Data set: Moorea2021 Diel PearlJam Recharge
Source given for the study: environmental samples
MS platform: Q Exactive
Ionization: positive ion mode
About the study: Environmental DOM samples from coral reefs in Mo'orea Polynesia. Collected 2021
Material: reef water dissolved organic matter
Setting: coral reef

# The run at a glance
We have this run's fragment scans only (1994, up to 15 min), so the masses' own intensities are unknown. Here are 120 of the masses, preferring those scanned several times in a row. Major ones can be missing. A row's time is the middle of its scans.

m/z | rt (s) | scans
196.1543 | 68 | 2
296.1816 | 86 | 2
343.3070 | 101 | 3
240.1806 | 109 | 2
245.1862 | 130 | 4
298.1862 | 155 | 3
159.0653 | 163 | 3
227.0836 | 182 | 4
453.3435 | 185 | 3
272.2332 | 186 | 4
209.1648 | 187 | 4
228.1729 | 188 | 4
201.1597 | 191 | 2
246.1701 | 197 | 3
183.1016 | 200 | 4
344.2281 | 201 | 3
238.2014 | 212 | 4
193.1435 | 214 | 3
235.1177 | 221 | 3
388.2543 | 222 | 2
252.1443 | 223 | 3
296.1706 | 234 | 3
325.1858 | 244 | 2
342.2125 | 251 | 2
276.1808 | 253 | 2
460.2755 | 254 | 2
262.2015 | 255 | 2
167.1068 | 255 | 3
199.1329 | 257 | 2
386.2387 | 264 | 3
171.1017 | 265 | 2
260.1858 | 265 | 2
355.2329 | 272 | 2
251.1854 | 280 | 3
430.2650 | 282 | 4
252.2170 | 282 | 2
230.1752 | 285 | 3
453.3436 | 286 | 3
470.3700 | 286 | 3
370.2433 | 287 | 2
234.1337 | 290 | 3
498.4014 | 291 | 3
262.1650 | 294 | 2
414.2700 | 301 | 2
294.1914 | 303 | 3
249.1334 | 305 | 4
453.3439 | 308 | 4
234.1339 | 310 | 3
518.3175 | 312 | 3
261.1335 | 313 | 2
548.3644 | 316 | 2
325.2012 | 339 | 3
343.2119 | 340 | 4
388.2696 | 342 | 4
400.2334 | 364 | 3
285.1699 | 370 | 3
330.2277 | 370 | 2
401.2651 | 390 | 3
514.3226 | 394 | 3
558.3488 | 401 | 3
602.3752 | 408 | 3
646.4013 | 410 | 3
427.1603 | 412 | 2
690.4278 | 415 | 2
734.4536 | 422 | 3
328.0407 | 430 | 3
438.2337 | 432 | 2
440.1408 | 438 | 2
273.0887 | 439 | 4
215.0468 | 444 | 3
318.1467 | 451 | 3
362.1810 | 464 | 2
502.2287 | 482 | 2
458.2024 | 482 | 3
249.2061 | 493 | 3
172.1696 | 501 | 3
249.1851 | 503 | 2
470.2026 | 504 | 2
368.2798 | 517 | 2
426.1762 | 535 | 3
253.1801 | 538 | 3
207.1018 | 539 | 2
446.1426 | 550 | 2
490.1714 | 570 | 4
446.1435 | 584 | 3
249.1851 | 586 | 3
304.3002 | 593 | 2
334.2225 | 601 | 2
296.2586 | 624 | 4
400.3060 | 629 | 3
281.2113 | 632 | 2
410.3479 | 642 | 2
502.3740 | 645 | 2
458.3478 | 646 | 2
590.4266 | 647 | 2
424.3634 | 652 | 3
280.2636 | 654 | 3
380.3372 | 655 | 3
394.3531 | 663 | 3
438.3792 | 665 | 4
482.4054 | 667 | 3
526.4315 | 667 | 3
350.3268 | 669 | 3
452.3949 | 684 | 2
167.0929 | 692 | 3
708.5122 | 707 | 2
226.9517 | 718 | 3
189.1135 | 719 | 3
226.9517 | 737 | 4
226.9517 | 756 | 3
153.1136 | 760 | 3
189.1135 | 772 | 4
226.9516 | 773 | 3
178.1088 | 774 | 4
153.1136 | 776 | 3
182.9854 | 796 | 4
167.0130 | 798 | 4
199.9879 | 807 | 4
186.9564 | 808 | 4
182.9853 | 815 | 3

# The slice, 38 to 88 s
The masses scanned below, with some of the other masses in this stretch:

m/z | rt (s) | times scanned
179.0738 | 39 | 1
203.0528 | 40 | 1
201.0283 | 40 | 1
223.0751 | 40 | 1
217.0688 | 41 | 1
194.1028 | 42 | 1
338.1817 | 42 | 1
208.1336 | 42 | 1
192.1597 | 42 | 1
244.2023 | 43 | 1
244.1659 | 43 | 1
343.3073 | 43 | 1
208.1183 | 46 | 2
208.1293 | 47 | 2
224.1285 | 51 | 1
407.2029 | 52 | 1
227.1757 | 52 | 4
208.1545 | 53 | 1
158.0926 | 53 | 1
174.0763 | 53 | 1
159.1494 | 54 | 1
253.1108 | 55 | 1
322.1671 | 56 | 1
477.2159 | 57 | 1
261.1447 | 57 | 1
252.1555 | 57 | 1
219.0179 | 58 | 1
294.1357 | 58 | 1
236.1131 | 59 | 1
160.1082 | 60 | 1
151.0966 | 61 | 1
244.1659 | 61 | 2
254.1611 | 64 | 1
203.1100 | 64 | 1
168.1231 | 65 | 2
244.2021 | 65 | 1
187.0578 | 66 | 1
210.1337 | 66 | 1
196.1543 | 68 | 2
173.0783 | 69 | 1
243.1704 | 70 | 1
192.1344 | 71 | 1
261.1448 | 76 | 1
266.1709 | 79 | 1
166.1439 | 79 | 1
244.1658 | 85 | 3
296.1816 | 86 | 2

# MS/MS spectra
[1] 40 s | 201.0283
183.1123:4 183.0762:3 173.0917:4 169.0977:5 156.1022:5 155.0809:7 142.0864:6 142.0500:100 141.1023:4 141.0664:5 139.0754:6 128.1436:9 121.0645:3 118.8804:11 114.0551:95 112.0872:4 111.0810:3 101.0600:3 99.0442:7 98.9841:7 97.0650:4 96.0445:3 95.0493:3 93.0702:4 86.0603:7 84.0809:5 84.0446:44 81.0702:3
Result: Unassigned.

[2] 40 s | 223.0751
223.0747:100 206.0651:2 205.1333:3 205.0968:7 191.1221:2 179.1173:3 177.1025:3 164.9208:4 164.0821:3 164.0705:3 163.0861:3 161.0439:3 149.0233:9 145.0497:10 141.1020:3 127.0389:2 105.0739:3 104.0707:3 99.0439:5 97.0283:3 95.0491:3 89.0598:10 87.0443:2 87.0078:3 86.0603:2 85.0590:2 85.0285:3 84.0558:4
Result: Fragments with one fitting formula: 145.0497 C6H9O4+, 141.1020 C7H13N2O+, 104.0707 C4H10NO2+, 99.0439 C5H7O2+, 89.0598 C4H9O2+, 87.0443 C4H7O2+, 87.0078 C3H3O3+, 86.0603 C4H8NO+, 85.0285 C4H5O2+, 84.0558 C3H6N3+.

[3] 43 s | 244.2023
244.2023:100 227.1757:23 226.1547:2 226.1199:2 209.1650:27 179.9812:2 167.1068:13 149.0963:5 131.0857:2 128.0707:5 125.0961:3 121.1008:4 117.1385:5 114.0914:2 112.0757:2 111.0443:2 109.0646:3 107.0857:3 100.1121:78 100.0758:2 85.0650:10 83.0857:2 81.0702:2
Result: Likely formula C12H25N3O2 ([M+H]+, ion C12H26N3O2+). Confidence 0.93.
Candidates for C12H25N3O2 [M+H]+, with the chance of each: N'-(6-aminohexyl)hexanediamide, NCCCCCCNC(=O)CCCCC(N)=O (52%) | other (48%)
Annotated peaks: m/z 244.2023 C12H26N3O2+ precursor | m/z 227.1757 C12H23N2O2+ | m/z 209.1650 C12H21N2O+ | m/z 128.0707 C6H10NO2+ | m/z 121.1008 C9H13+ | m/z 117.1385 C6H17N2+ | m/z 109.0646 C7H9O+ | m/z 100.1121 C6H14N+ | m/z 85.0650 C5H9O+

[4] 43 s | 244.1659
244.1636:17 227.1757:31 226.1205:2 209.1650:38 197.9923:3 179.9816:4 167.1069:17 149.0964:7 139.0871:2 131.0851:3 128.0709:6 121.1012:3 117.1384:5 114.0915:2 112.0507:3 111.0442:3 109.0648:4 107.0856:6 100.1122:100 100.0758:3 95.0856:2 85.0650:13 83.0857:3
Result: Fragments with one fitting formula: 167.1069 C10H15O2+, 149.0964 C10H13O+, 128.0709 C6H10NO2+, 117.1384 C6H17N2+, 107.0856 C8H11+, 100.1122 C6H14N+, 85.0650 C5H9O+.

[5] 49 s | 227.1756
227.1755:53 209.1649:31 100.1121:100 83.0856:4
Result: [M+H]+ of C12H22N2O2; best candidate, uncertain: 1,8-diazacyclotetradecane-2,7-dione, O=C1CCCCC(=O)NCCCCCCN1. Confidence 0.65.
Candidates for C12H22N2O2 [M+H]+, with the chance of each: 1,8-diazacyclotetradecane-2,7-dione, O=C1CCCCC(=O)NCCCCCCN1 (65%) | other (35%)
Annotated peaks: m/z 227.1755 C12H23N2O2+ precursor | m/z 209.1649 C12H21N2O+ | m/z 100.1121 C6H14N+ | m/z 83.0856 C6H11+

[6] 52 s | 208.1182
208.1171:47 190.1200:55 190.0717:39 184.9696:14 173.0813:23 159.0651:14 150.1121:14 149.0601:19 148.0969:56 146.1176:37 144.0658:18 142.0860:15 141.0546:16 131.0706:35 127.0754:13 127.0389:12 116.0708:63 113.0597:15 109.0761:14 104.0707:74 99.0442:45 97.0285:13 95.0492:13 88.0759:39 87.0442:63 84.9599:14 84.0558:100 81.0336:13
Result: Ion formula C8H18NO5+; adduct and structure open. Confidence 0.99.
Annotated peaks: m/z 208.1171 C8H18NO5+ precursor | m/z 173.0813 C8H13O4+ | m/z 159.0651 C7H11O4+ | m/z 150.1121 C6H16NO3+ | m/z 148.0969 C6H14NO3+ | m/z 146.1176 C7H16NO2+ | m/z 144.0658 C6H10NO3+ | m/z 142.0860 C7H12NO2+ | m/z 141.0546 C7H9O3+ | m/z 131.0706 C6H11O3+ | m/z 127.0754 C7H11O2+ | m/z 127.0389 C6H7O3+ | m/z 116.0708 C5H10NO2+ | m/z 113.0597 C6H9O2+ | m/z 104.0707 C4H10NO2+ | m/z 99.0442 C5H7O2+ | m/z 97.0285 C5H5O2+ | m/z 95.0492 C6H7O+ | m/z 88.0759 C4H10NO+ | m/z 87.0442 C4H7O2+ | m/z 81.0336 C5H5O+

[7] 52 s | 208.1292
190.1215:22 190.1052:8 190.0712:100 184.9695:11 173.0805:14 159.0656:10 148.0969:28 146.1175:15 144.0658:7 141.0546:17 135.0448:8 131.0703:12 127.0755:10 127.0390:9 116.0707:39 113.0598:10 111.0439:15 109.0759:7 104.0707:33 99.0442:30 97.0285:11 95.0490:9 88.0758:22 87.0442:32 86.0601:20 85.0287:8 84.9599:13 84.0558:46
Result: Fragments with one fitting formula: 148.0969 C6H14NO3+, 146.1175 C7H16NO2+, 131.0703 C6H11O3+, 127.0755 C7H11O2+, 116.0707 C5H10NO2+, 113.0598 C6H9O2+, 104.0707 C4H10NO2+, 99.0442 C5H7O2+, 88.0758 C4H10NO+, 87.0442 C4H7O2+, 86.0601 C4H8NO+, 85.0287 C4H5O2+.

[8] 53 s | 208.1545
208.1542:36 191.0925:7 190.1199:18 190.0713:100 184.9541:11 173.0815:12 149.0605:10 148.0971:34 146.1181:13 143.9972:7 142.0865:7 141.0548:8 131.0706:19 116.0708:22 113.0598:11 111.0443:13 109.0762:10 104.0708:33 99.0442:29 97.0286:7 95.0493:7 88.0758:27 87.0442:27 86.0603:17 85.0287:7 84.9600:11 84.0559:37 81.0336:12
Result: Tentative composition C9H22NO4+. This spectrum alone may not be enough to confirm it. Confidence 0.74.
Annotated peaks: m/z 208.1542 C9H22NO4+ precursor | m/z 148.0971 C6H14NO3+ | m/z 146.1181 C7H16NO2+ | m/z 142.0865 C7H12NO2+ | m/z 131.0706 C6H11O3+ | m/z 113.0598 C6H9O2+ | m/z 111.0443 C6H7O2+ | m/z 104.0708 C4H10NO2+ | m/z 99.0442 C5H7O2+ | m/z 97.0286 C5H5O2+ | m/z 95.0493 C6H7O+ | m/z 88.0758 C4H10NO+ | m/z 87.0442 C4H7O2+ | m/z 86.0603 C4H8NO+ | m/z 85.0287 C4H5O2+ | m/z 81.0336 C5H5O+

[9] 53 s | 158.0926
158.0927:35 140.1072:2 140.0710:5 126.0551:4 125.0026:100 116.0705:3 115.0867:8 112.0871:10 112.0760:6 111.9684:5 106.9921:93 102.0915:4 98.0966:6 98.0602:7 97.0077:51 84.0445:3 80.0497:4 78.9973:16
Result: Tentative composition C6H12N3O2+. This spectrum alone may not be enough to confirm it. Much of the strong signal is not assigned to this ion.

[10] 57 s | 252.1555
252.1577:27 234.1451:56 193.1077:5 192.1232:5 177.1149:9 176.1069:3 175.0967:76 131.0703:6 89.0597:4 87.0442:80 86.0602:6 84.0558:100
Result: Formula C9H21N3O5 ([M+H]+), rings plus double bonds: 1. No structure assigned.
Annotated peaks: m/z 252.1577 C9H22N3O5+ precursor | m/z 234.1451 C9H20N3O4+ | m/z 193.1077 C8H17O5+ | m/z 192.1232 C8H18NO4+ | m/z 175.0967 C8H15O4+ | m/z 131.0703 C6H11O3+ | m/z 87.0442 C4H7O2+ | m/z 84.0558 C3H6N3+

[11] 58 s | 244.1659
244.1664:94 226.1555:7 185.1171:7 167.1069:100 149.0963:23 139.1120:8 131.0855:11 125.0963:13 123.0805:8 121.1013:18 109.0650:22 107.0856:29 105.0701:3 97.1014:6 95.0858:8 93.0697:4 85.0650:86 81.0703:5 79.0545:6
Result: Tentative composition C11H22N3O3+. Confidence 0.75.
Annotated peaks: m/z 244.1664 C11H22N3O3+ precursor | m/z 226.1555 C11H20N3O2+ | m/z 185.1171 C10H17O3+ | m/z 167.1069 C10H15O2+ | m/z 149.0963 C10H13O+ | m/z 139.1120 C9H15O+ | m/z 131.0855 C10H11+ | m/z 125.0963 C8H13O+ | m/z 123.0805 C8H11O+ | m/z 121.1013 C9H13+ | m/z 109.0650 C7H9O+ | m/z 107.0856 C8H11+ | m/z 97.1014 C7H13+ | m/z 95.0858 C7H11+ | m/z 85.0650 C5H9O+ | m/z 81.0703 C6H9+ | m/z 79.0545 C6H7+

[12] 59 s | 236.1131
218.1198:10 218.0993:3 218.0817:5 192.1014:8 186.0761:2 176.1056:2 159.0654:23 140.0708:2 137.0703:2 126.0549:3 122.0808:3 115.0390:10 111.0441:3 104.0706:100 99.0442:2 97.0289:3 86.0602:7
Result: Likely formula C9H17NO6 ([M+H]+, ion C9H18NO6+). Confidence 0.72.
Annotated peaks: m/z 159.0654 C7H11O4+ | m/z 115.0390 C5H7O3+ | m/z 104.0706 C4H10NO2+ | m/z 86.0602 C4H8NO+

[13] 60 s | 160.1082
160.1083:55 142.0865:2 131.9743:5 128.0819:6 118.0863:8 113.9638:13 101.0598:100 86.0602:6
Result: Likely formula C6H13N3O2 ([M+H]+, ion C6H14N3O2+). Confidence 1.00. Class: Carboxylic acids and derivatives.
Candidates for C6H13N3O2 [M+H]+, with the chance of each: Guanidinobutyric acid methyl ester, COC(=O)CCCNC(=N)N (38%) | delta-guanidinovaleric acid, N=C(N)NCCCCC(=O)O (7%) | other (55%)
Annotated peaks: m/z 160.1083 C6H14N3O2+ precursor | m/z 128.0819 C5H10N3O+ | m/z 118.0863 C5H12NO2+ | m/z 101.0598 C5H9O2+ | m/z 86.0602 C4H8NO+

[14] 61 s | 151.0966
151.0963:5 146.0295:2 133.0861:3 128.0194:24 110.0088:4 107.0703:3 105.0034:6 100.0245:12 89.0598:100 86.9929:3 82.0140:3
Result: Likely Triethylene glycol, OCCOCCOCCO (C6H14O4, [M+H]+). Confidence 0.80. Class: Organooxygen compounds.
Candidates for C6H14O4 [M+H]+, with the chance of each: Triethylene glycol, OCCOCCOCCO (80%) | other (20%)
Annotated peaks: m/z 151.0963 C6H15O4+ precursor | m/z 89.0598 C4H9O2+

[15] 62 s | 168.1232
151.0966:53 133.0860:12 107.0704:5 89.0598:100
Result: Elutes with scan 14, and the two masses fit one molecule, C6H14O4, as [M+H]+ there and [M+NH4]+ here. Likely Triethylene glycol, OCCOCCOCCO (C6H14O4, [M+NH4]+). Confidence 0.81.
Candidates for C6H14O4 [M+NH4]+, with the chance of each: Triethylene glycol, OCCOCCOCCO (81%) | other (19%)
Annotated peaks: m/z 151.0966 C6H15O4+ | m/z 133.0860 C6H13O3+ | m/z 107.0704 C4H11O3+ | m/z 89.0598 C4H9O2+

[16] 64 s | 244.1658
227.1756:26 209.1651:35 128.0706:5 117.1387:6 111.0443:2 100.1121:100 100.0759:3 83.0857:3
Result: Tentative composition C11H22N3O3+. This scan alone may not settle the call. Confidence 0.74.
Annotated peaks: m/z 128.0706 C6H10NO2+ | m/z 117.1387 C6H17N2+ | m/z 100.1121 C6H14N+

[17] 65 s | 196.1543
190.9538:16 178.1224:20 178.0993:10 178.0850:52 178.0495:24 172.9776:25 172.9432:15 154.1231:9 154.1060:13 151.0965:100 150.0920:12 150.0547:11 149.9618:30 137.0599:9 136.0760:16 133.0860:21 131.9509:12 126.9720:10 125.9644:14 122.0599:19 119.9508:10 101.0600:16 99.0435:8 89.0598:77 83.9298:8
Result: Tentative composition C8H22NO4+. This scan alone may not settle the call.

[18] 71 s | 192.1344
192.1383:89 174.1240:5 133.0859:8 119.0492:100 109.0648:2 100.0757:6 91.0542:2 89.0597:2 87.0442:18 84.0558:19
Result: Fragments with one fitting formula: 174.1240 C7H16N3O2+, 133.0859 C6H13O3+, 100.0757 C5H10NO+, 87.0442 C4H7O2+.

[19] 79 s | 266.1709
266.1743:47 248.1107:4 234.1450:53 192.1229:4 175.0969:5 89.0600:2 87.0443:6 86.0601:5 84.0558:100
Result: Candidate ion formulas, none certain: C10H24N3O5+, score 0.17. Neutral losses: CH4O to 234.1450. Fragments with one fitting formula: 87.0443 C4H7O2+.

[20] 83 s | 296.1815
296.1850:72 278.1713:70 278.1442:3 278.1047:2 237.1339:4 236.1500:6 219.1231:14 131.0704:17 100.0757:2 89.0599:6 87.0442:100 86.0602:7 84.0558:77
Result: Candidate ion formulas, none certain: C11H26N3O6+, score 0.12. Neutral losses: H2O to 278.1713. Fragments with one fitting formula: 131.0704 C6H11O3+, 89.0599 C4H9O2+, 87.0442 C4H7O2+, 86.0602 C4H8NO+, 84.0558 C3H6N3+.

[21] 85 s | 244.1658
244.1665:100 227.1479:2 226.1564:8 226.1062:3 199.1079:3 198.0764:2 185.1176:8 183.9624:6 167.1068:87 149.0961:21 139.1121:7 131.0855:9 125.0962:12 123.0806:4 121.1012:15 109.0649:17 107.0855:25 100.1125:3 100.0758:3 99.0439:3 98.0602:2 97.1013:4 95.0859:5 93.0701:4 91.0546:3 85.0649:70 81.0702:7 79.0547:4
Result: Tentative composition C11H22N3O3+. Confidence 0.75.
Annotated peaks: m/z 244.1665 C11H22N3O3+ precursor | m/z 185.1176 C10H17O3+ | m/z 167.1068 C10H15O2+ | m/z 149.0961 C10H13O+ | m/z 139.1121 C9H15O+ | m/z 131.0855 C10H11+ | m/z 125.0962 C8H13O+ | m/z 123.0806 C8H11O+ | m/z 121.1012 C9H13+ | m/z 109.0649 C7H9O+ | m/z 107.0855 C8H11+ | m/z 97.1013 C7H13+ | m/z 95.0859 C7H11+ | m/z 93.0701 C7H9+ | m/z 85.0649 C5H9O+ | m/z 81.0702 C6H9+ | m/z 79.0547 C6H7+

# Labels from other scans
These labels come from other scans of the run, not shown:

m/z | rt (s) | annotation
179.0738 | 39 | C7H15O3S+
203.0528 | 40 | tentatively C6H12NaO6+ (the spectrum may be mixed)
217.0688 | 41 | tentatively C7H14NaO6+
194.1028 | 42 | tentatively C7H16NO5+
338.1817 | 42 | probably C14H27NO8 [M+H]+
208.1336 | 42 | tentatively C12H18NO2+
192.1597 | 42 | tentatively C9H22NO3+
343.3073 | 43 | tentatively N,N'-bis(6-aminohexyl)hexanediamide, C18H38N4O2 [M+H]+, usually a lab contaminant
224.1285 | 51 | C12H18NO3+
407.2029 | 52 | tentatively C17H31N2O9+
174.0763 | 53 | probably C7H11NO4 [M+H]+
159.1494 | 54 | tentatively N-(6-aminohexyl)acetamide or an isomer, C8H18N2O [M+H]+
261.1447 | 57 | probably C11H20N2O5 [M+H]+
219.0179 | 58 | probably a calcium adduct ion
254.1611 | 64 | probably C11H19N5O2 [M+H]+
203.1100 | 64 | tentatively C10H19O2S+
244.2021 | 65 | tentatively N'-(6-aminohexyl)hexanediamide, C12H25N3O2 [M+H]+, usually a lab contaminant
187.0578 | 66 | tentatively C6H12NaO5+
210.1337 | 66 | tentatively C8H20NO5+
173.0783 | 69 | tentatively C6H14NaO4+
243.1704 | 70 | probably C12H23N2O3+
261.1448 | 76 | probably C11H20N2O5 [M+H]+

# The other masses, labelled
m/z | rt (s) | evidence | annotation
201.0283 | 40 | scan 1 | unknown
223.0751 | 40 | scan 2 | unknown
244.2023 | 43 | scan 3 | probably C12H25N3O2 [M+H]+
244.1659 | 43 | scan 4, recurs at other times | unknown (perhaps background, or a peak's tail)
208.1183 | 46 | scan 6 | C8H18NO5+
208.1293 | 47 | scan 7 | unknown
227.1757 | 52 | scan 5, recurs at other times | tentatively 1,8-diazacyclotetradecane-2,7-dione, C12H22N2O2 [M+H]+, usually a lab contaminant (perhaps background, or a peak's tail)
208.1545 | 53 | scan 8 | tentatively C9H22NO4+
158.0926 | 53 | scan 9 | tentatively C6H12N3O2+ (the spectrum may be mixed)
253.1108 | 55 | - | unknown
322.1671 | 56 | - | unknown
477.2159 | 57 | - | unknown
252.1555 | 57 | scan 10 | probably C9H21N3O5 [M+H]+
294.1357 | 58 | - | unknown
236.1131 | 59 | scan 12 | probably C9H17NO6 [M+H]+
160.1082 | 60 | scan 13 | probably C6H13N3O2 [M+H]+
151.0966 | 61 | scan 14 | likely Triethylene glycol, C6H14O4 [M+H]+, usually a lab contaminant
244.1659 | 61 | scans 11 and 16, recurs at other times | tentatively C11H22N3O3+ (perhaps background, or a peak's tail)
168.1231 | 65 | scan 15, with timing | probably [M+NH4]+ of the molecule that gives 151.0966 (likely Triethylene glycol), usually a lab contaminant
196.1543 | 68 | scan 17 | tentatively C8H22NO4+
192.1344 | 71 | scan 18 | unknown
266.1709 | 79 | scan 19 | unknown
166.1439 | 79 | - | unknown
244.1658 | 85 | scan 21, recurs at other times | tentatively C11H22N3O3+ (perhaps background, or a peak's tail)
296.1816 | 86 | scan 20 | unknown

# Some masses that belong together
- At 61 s, 2 masses probably come from one molecule, likely Triethylene glycol (C6H14O4), usually a lab contaminant: 151.0966 [M+H]+ and 168.1231 [M+NH4]+.